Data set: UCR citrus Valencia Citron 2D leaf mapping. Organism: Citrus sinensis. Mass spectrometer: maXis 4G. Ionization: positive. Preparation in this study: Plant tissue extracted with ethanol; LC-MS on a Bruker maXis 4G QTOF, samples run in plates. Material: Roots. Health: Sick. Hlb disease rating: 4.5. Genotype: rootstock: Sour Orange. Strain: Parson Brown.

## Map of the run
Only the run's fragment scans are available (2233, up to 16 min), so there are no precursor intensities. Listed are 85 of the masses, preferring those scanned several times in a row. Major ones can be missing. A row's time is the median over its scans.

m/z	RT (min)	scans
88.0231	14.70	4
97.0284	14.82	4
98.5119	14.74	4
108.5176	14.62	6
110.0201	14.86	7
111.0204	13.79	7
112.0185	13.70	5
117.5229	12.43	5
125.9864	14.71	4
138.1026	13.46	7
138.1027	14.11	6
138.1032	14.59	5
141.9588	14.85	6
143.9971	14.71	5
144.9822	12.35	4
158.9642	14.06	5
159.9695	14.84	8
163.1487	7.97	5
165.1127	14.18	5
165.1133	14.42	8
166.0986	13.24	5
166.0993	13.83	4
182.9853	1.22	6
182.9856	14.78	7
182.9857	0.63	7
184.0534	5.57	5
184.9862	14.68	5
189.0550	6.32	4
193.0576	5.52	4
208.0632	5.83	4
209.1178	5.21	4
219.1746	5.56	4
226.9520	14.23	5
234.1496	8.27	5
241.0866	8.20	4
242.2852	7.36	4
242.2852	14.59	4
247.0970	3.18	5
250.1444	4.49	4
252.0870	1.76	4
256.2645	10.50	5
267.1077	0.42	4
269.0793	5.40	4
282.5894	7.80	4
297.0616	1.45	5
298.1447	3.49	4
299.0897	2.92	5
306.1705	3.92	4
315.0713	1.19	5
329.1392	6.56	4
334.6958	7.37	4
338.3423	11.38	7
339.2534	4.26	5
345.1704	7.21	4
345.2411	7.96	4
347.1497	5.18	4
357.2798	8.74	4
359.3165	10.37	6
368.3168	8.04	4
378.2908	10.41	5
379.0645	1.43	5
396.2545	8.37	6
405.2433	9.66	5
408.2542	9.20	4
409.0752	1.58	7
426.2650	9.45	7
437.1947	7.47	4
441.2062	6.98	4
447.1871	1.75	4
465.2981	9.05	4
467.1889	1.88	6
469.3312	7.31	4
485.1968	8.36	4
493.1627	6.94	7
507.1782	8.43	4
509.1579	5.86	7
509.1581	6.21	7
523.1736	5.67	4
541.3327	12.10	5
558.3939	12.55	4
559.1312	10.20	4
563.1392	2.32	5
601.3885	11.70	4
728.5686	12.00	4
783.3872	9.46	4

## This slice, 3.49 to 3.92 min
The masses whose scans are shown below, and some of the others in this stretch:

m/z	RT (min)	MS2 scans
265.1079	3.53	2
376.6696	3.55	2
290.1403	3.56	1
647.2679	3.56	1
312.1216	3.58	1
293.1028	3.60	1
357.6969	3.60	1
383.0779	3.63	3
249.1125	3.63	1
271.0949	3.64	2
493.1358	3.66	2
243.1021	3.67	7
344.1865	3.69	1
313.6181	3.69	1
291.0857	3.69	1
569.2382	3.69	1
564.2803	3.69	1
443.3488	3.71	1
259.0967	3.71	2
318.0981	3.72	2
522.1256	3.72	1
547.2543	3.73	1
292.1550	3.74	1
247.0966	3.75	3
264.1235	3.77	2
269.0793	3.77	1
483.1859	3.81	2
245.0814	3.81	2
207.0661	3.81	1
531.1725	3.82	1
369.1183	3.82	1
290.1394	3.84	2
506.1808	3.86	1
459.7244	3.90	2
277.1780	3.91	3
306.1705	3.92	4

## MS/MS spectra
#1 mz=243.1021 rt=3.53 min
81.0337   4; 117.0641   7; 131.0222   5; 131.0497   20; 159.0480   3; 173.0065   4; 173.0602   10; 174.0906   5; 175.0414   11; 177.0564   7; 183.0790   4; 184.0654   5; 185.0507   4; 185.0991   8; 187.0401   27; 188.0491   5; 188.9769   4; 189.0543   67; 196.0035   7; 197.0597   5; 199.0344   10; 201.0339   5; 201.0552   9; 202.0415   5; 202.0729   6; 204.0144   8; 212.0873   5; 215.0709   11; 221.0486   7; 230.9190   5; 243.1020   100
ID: Ion formula C15H15O3+; adduct and structure open.
Fragment ions:
243.1020 C15H15O3+ (precursor)
215.0709 C13H11O3+ (C2H4 lost)
201.0552 C12H9O3+ (C3H6 lost)
197.0597 C13H9O2+ (C2H6O lost)
189.0543 C11H9O3+ (C4H6 lost)
187.0401 C11H7O3+ (C4H8 lost)
177.0564 C10H9O3+ (C5H6 lost)
173.0602 C11H9O2+ (C4H6O lost)
131.0497 C9H7O+ (C6H8O2 lost)
81.0337 C5H5O+ (C10H10O2 lost)

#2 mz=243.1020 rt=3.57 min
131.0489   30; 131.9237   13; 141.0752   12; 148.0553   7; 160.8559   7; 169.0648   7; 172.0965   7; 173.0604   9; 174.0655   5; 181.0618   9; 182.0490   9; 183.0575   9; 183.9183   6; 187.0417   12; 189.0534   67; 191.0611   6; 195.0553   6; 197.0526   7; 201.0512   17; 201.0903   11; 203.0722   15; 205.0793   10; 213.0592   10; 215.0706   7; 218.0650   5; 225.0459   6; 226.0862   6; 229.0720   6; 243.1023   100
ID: C15H15O3+; most likely C15H14O3 as [M+H]+. No structure assigned.

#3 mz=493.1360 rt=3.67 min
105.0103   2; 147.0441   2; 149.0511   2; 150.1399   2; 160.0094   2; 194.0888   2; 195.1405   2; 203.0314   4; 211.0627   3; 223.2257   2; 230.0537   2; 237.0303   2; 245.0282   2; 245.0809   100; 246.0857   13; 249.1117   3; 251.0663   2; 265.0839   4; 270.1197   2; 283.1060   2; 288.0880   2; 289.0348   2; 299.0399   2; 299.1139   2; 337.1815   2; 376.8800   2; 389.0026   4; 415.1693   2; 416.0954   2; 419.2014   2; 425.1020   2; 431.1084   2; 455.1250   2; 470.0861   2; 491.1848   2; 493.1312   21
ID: Best ion formula, uncertain: C23H25O12+. This scan alone may not settle the call.
Fragment ions:
493.1312 C23H25O12+ (precursor)
245.0809 C14H13O4+

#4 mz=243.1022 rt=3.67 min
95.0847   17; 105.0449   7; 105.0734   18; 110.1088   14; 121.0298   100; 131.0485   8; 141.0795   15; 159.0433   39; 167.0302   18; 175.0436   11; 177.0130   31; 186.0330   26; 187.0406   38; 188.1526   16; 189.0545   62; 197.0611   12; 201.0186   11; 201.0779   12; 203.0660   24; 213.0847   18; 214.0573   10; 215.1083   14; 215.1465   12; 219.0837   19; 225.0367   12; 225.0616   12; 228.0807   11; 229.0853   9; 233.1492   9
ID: Ranked ion formulas (unconfirmed): C15H15O3+, score 0.88. If C15H15O3+: fragments: 229.0853 C14H13O3+, 215.1083 C14H15O2+, 197.0611 C13H9O2+, 189.0545 C11H9O3+, 187.0406 C11H7O3+, 159.0433 C10H7O2+, 131.0485 C9H7O+, 121.0298 C7H5O2+, 95.0847 C7H11+. Losses from the precursor: CO to 215.1083, C2H6O to 197.0611, C4H8 to 187.0406.

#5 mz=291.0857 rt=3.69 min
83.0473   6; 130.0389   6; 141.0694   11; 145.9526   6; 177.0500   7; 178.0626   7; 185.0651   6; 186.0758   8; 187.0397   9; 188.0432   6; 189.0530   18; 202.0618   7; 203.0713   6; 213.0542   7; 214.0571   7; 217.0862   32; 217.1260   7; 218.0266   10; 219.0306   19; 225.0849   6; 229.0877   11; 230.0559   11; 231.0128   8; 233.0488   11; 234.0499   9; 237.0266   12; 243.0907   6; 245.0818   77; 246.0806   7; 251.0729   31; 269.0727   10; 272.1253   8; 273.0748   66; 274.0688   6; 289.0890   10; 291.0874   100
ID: C15H15O6+; most likely C15H14O6 as [M+H]+. No structure assigned.
Fragment ions:
291.0874 C15H15O6+ (precursor)
273.0748 C15H13O5+ (H2O lost)
245.0818 C14H13O4+ (CH2O2 lost)
229.0877 C14H13O3+ (CH2O3 lost)
219.0306 C11H7O5+ (C4H8O lost)
217.0862 C13H13O3+ (C2H2O3 lost)
213.0542 C13H9O3+ (C2H6O3 lost)
203.0713 C12H11O3+ (C3H4O3 lost)
187.0397 C11H7O3+ (C4H8O3 lost)
141.0694 C11H9+ (C4H6O6 lost)

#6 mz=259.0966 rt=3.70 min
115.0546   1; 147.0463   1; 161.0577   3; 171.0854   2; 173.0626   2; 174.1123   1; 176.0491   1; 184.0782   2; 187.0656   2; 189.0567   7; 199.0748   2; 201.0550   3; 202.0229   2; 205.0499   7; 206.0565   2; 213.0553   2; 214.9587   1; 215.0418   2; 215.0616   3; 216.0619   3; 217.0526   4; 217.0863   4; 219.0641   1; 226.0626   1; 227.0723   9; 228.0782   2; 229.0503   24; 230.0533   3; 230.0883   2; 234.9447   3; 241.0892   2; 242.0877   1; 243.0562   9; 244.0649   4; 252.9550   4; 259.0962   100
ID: Ion formula C15H15O4+; adduct and structure open.
Possible structures for C15H14O4 [M+H]+ (probability):
4-methoxy-8,8-dimethylpyrano[2,3-f]chromen-2-one, COc1cc(=O)oc2c3c(ccc12)OC(C)(C)C=C3 0.05
5-Methoxyseselin, COc1cc2c(c3oc(=O)ccc13)C=CC(C)(C)O2 0.03
Xanthoxyletin, COc1c2c(cc3oc(=O)ccc13)OC(C)(C)C=C2 0.03
something else 0.89
Fragment ions:
259.0962 C15H15O4+ (precursor)
229.0503 C13H9O4+ (C2H6 lost)
227.0723 C14H11O3+ (CH4O lost)
219.0641 C12H11O4+ (C3H4 lost)
217.0863 C13H13O3+ (C2H2O lost)
213.0553 C13H9O3+ (C2H6O lost)
205.0499 C11H9O4+ (C4H6 lost)
201.0550 C12H9O3+ (C3H6O lost)
199.0748 C13H11O2+ (C2H4O2 lost)
189.0567 C11H9O3+ (C4H6O lost)
115.0546 C9H7+ (C6H8O4 lost)

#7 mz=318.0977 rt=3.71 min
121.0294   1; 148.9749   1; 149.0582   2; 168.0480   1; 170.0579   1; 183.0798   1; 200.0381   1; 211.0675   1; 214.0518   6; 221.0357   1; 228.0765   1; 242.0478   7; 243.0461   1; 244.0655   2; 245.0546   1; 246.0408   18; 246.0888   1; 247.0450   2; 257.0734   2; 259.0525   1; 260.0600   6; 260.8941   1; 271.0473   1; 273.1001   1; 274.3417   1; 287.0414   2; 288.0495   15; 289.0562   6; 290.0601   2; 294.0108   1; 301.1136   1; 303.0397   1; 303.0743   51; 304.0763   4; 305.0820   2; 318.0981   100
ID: C16H16NO6+; most likely C16H15NO6 as [M+H]+. No structure assigned.
Fragment ions:
318.0981 C16H16NO6+ (precursor)
288.0495 C14H10NO6+ (C2H6 lost)
246.0408 C12H8NO5+ (C4H8O lost)
242.0478 C13H8NO4+ (C3H8O2 lost)
214.0518 C12H8NO3+ (C4H8O3 lost)

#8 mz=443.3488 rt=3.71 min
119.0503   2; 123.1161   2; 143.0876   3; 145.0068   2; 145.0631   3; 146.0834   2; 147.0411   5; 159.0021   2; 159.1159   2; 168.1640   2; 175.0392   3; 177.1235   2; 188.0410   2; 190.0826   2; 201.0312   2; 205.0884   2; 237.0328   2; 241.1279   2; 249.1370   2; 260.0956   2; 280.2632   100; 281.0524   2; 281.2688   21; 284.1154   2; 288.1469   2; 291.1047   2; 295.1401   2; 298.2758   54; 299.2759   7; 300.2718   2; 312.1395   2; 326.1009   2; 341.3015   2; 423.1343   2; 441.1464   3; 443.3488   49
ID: C24H47N2O5+; most likely C24H46N2O5 as [M+H]+. No structure assigned. Class: Organooxygen compounds.
Possible structures for C24H46N2O5 [M+H]+ (probability):
CCC1CCCC(C)CCC(OC2OC(C)C(O)C(N)C2O)C(CC)CCCNC1=O 0.46
CCC1CCCC(CC)C(=O)NCCCC(C)C(OC2OC(C)C(O)C(N)C2O)CC1 0.13
CCC1CCCC(C)C(=O)NCCCC(CC)C(OC2OC(C)C(O)C(N)C2O)CC1 0.06
something else 0.35
Fragment ions:
443.3488 C24H47N2O5+ (precursor)
299.2759 C22H35+
298.2758 C18H36NO2+ (C6H11NO3 lost)
280.2632 C18H34NO+ (C6H13NO4 lost)
147.0411 C4H7N2O4+

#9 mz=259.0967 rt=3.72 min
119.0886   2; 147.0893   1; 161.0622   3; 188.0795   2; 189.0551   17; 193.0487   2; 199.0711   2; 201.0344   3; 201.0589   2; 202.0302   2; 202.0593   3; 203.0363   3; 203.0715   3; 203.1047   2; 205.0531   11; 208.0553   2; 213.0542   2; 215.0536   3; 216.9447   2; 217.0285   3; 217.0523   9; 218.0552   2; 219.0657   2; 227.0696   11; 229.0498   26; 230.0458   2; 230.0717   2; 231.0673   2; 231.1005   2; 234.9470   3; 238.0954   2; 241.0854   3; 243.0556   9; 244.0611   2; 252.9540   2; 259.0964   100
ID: C15H15O4+; most likely C15H14O4 as [M+H]+. No structure assigned.
Fragment ions:
259.0964 C15H15O4+ (precursor)
241.0854 C15H13O3+ (H2O lost)
231.1005 C14H15O3+ (CO lost)
231.0673 C13H11O4+ (C2H4 lost)
229.0498 C13H9O4+ (C2H6 lost)
227.0696 C14H11O3+ (CH4O lost)
219.0657 C12H11O4+ (C3H4 lost)
213.0542 C13H9O3+ (C2H6O lost)
203.0715 C12H11O3+ (C3H4O lost)
203.0363 C11H7O4+ (C4H8 lost)
193.0487 C10H9O4+ (C5H6 lost)
189.0551 C11H9O3+ (C4H6O lost)

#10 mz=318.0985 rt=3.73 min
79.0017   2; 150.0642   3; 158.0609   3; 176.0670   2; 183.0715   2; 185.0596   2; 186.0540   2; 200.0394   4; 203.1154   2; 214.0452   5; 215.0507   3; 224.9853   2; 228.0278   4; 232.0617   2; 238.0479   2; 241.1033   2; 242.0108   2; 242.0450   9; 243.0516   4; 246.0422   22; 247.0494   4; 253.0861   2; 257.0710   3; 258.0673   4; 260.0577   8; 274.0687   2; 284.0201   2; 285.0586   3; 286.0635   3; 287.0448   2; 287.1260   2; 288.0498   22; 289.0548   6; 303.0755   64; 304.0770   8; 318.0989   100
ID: C16H16NO6+; most likely C16H15NO6 as [M+H]+. No structure assigned.
Fragment ions:
318.0989 C16H16NO6+ (precursor)
288.0498 C14H10NO6+ (C2H6 lost)
260.0577 C13H10NO5+ (C3H6O lost)
246.0422 C12H8NO5+ (C4H8O lost)
242.0450 C13H8NO4+ (C3H8O2 lost)
158.0609 C10H8NO+ (C6H8O5 lost)

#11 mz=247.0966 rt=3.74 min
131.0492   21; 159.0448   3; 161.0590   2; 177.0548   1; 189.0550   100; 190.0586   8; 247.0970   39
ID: Ion formula C14H15O4+; adduct and structure open. Class: Coumarins and derivatives.
Fragment ions:
247.0970 C14H15O4+ (precursor)
189.0550 C11H9O3+ (C3H6O lost)
131.0492 C9H7O+ (C5H8O3 lost)

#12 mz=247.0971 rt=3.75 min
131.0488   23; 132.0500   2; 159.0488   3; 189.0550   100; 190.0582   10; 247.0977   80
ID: [M+H]+ of C14H14O4; a weak lead is 7-methoxy-8-(3-oxobutyl)chromen-2-one, COc1ccc2ccc(=O)oc2c1CCC(C)=O or something close to it. Class: Coumarins and derivatives.
Possible structures for C14H14O4 [M+H]+ (probability):
7-methoxy-8-(3-oxobutyl)chromen-2-one, COc1ccc2ccc(=O)oc2c1CCC(C)=O 0.42
something else 0.58
Fragment ions:
247.0977 C14H15O4+ (precursor)
189.0550 C11H9O3+ (C3H6O lost)
131.0488 C9H7O+ (C5H8O3 lost)

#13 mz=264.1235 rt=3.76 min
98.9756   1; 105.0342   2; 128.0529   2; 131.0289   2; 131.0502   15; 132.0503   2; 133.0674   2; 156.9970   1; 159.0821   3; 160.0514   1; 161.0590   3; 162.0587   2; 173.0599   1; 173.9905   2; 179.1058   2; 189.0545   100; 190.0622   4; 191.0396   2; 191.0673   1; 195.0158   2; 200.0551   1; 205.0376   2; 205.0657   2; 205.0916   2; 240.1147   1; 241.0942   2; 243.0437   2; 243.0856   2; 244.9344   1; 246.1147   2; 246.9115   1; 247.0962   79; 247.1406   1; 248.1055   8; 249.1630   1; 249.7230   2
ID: Elutes with scan 12, and together they fit one molecule, C14H14O4, as [M+H]+ there and [M+NH4]+ here. So this ion is probably C14H18NO4+.
Fragment ions:
247.0962 C14H15O4+ (NH3 lost)
189.0545 C11H9O3+ (C3H9NO lost)
131.0502 C9H7O+ (C5H11NO3 lost)

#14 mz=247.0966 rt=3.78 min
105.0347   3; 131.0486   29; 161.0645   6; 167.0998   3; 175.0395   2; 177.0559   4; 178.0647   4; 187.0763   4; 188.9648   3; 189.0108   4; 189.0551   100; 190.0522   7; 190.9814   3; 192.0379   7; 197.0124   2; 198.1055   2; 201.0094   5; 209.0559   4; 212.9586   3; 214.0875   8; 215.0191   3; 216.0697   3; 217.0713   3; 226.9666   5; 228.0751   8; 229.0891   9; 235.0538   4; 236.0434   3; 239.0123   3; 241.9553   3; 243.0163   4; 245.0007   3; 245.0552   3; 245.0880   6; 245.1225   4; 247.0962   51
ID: C14H15O4+; most likely C14H14O4 as [M+H]+. No structure assigned.
Fragment ions:
247.0962 C14H15O4+ (precursor)
189.0551 C11H9O3+ (C3H6O lost)
187.0763 C12H11O2+ (C2H4O2 lost)
177.0559 C10H9O3+ (C4H6O lost)
131.0486 C9H7O+ (C5H8O3 lost)

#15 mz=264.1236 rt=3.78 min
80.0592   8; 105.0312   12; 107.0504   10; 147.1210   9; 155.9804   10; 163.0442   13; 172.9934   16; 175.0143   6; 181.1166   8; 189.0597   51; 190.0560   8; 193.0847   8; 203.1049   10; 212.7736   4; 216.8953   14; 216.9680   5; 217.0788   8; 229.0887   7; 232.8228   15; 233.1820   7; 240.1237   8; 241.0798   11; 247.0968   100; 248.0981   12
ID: Appears at about the same time as scan 12, and the two masses fit one molecule, C14H14O4, as [M+H]+ there and [M+NH4]+ here. That would make the ion C14H18NO4+.

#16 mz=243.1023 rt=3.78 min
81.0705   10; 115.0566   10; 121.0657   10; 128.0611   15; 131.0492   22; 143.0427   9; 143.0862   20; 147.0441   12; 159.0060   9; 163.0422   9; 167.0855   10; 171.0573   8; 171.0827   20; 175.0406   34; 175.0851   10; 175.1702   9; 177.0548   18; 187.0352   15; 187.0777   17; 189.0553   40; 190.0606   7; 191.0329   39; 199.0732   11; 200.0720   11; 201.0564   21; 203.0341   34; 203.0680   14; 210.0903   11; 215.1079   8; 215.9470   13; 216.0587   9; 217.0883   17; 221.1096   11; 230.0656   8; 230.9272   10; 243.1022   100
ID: Best ion formula, uncertain: C15H15O3+.

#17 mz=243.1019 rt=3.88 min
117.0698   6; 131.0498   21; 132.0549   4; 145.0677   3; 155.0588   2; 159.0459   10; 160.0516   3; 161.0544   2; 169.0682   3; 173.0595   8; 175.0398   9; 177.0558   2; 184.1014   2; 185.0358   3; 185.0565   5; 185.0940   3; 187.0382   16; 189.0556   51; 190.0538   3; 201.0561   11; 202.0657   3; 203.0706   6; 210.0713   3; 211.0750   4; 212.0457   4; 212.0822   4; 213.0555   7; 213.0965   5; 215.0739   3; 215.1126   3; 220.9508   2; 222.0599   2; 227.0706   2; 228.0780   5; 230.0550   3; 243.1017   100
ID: Ion formula C15H15O3+; adduct and structure open.
Fragment ions:
243.1017 C15H15O3+ (precursor)
227.0706 C14H11O3+ (CH4 lost)
213.0555 C13H9O3+ (C2H6 lost)
211.0750 C14H11O2+ (CH4O lost)
203.0706 C12H11O3+ (C3H4 lost)
201.0561 C12H9O3+ (C3H6 lost)
189.0556 C11H9O3+ (C4H6 lost)
187.0382 C11H7O3+ (C4H8 lost)
177.0558 C10H9O3+ (C5H6 lost)
175.0398 C10H7O3+ (C5H8 lost)
173.0595 C11H9O2+ (C4H6O lost)
159.0459 C10H7O2+ (C5H8O lost)
131.0498 C9H7O+ (C6H8O2 lost)
117.0698 C9H9+ (C6H6O3 lost)

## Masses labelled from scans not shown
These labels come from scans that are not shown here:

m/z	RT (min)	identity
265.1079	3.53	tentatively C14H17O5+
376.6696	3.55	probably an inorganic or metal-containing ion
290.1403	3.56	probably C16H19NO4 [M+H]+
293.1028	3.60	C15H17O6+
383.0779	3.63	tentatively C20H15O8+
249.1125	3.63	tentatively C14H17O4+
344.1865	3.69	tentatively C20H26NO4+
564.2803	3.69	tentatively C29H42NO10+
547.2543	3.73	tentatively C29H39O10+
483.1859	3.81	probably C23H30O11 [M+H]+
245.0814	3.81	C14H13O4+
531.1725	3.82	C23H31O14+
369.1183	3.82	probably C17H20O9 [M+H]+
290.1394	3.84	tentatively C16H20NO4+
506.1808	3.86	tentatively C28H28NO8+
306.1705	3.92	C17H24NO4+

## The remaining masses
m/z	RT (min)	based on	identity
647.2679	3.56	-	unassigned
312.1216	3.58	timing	probably [M+Na]+ of the molecule that gives 290.1403 (C16H19NO4)
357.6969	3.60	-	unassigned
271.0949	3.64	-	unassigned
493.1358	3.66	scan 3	tentatively C23H25O12+
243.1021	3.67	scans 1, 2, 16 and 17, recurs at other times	probably C15H14O3 [M+H]+ (perhaps background, or a peak's tail)
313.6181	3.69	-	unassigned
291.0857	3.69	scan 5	probably C15H14O6 [M+H]+
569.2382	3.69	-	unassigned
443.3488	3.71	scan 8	probably C24H46N2O5 [M+H]+
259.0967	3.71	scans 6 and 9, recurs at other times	probably C15H14O4 [M+H]+ (perhaps background, or a peak's tail)
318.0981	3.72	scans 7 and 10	probably C16H15NO6 [M+H]+
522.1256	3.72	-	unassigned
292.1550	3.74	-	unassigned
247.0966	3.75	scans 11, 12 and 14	tentatively 7-methoxy-8-(3-oxobutyl)chromen-2-one or an isomer, C14H14O4 [M+H]+
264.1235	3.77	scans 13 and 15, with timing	probably [M+NH4]+ of the molecule that gives 247.0966 (tentatively 7-methoxy-8-(3-oxobutyl)chromen-2-one or an isomer)
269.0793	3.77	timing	probably [M+Na]+ of the molecule that gives 247.0966 (tentatively 7-methoxy-8-(3-oxobutyl)chromen-2-one or an isomer)
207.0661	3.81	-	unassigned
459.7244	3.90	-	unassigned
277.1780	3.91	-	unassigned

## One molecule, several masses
- At 3.56 min, 2 masses probably come from one molecule, C16H19NO4: 290.1403 [M+H]+ and 312.1216 [M+Na]+.
- At 3.75 min, 3 masses probably come from one molecule, tentatively 7-methoxy-8-(3-oxobutyl)chromen-2-one or an isomer (C14H14O4): 247.0966 [M+H]+, 269.0793 [M+Na]+ and 264.1235 [M+NH4]+.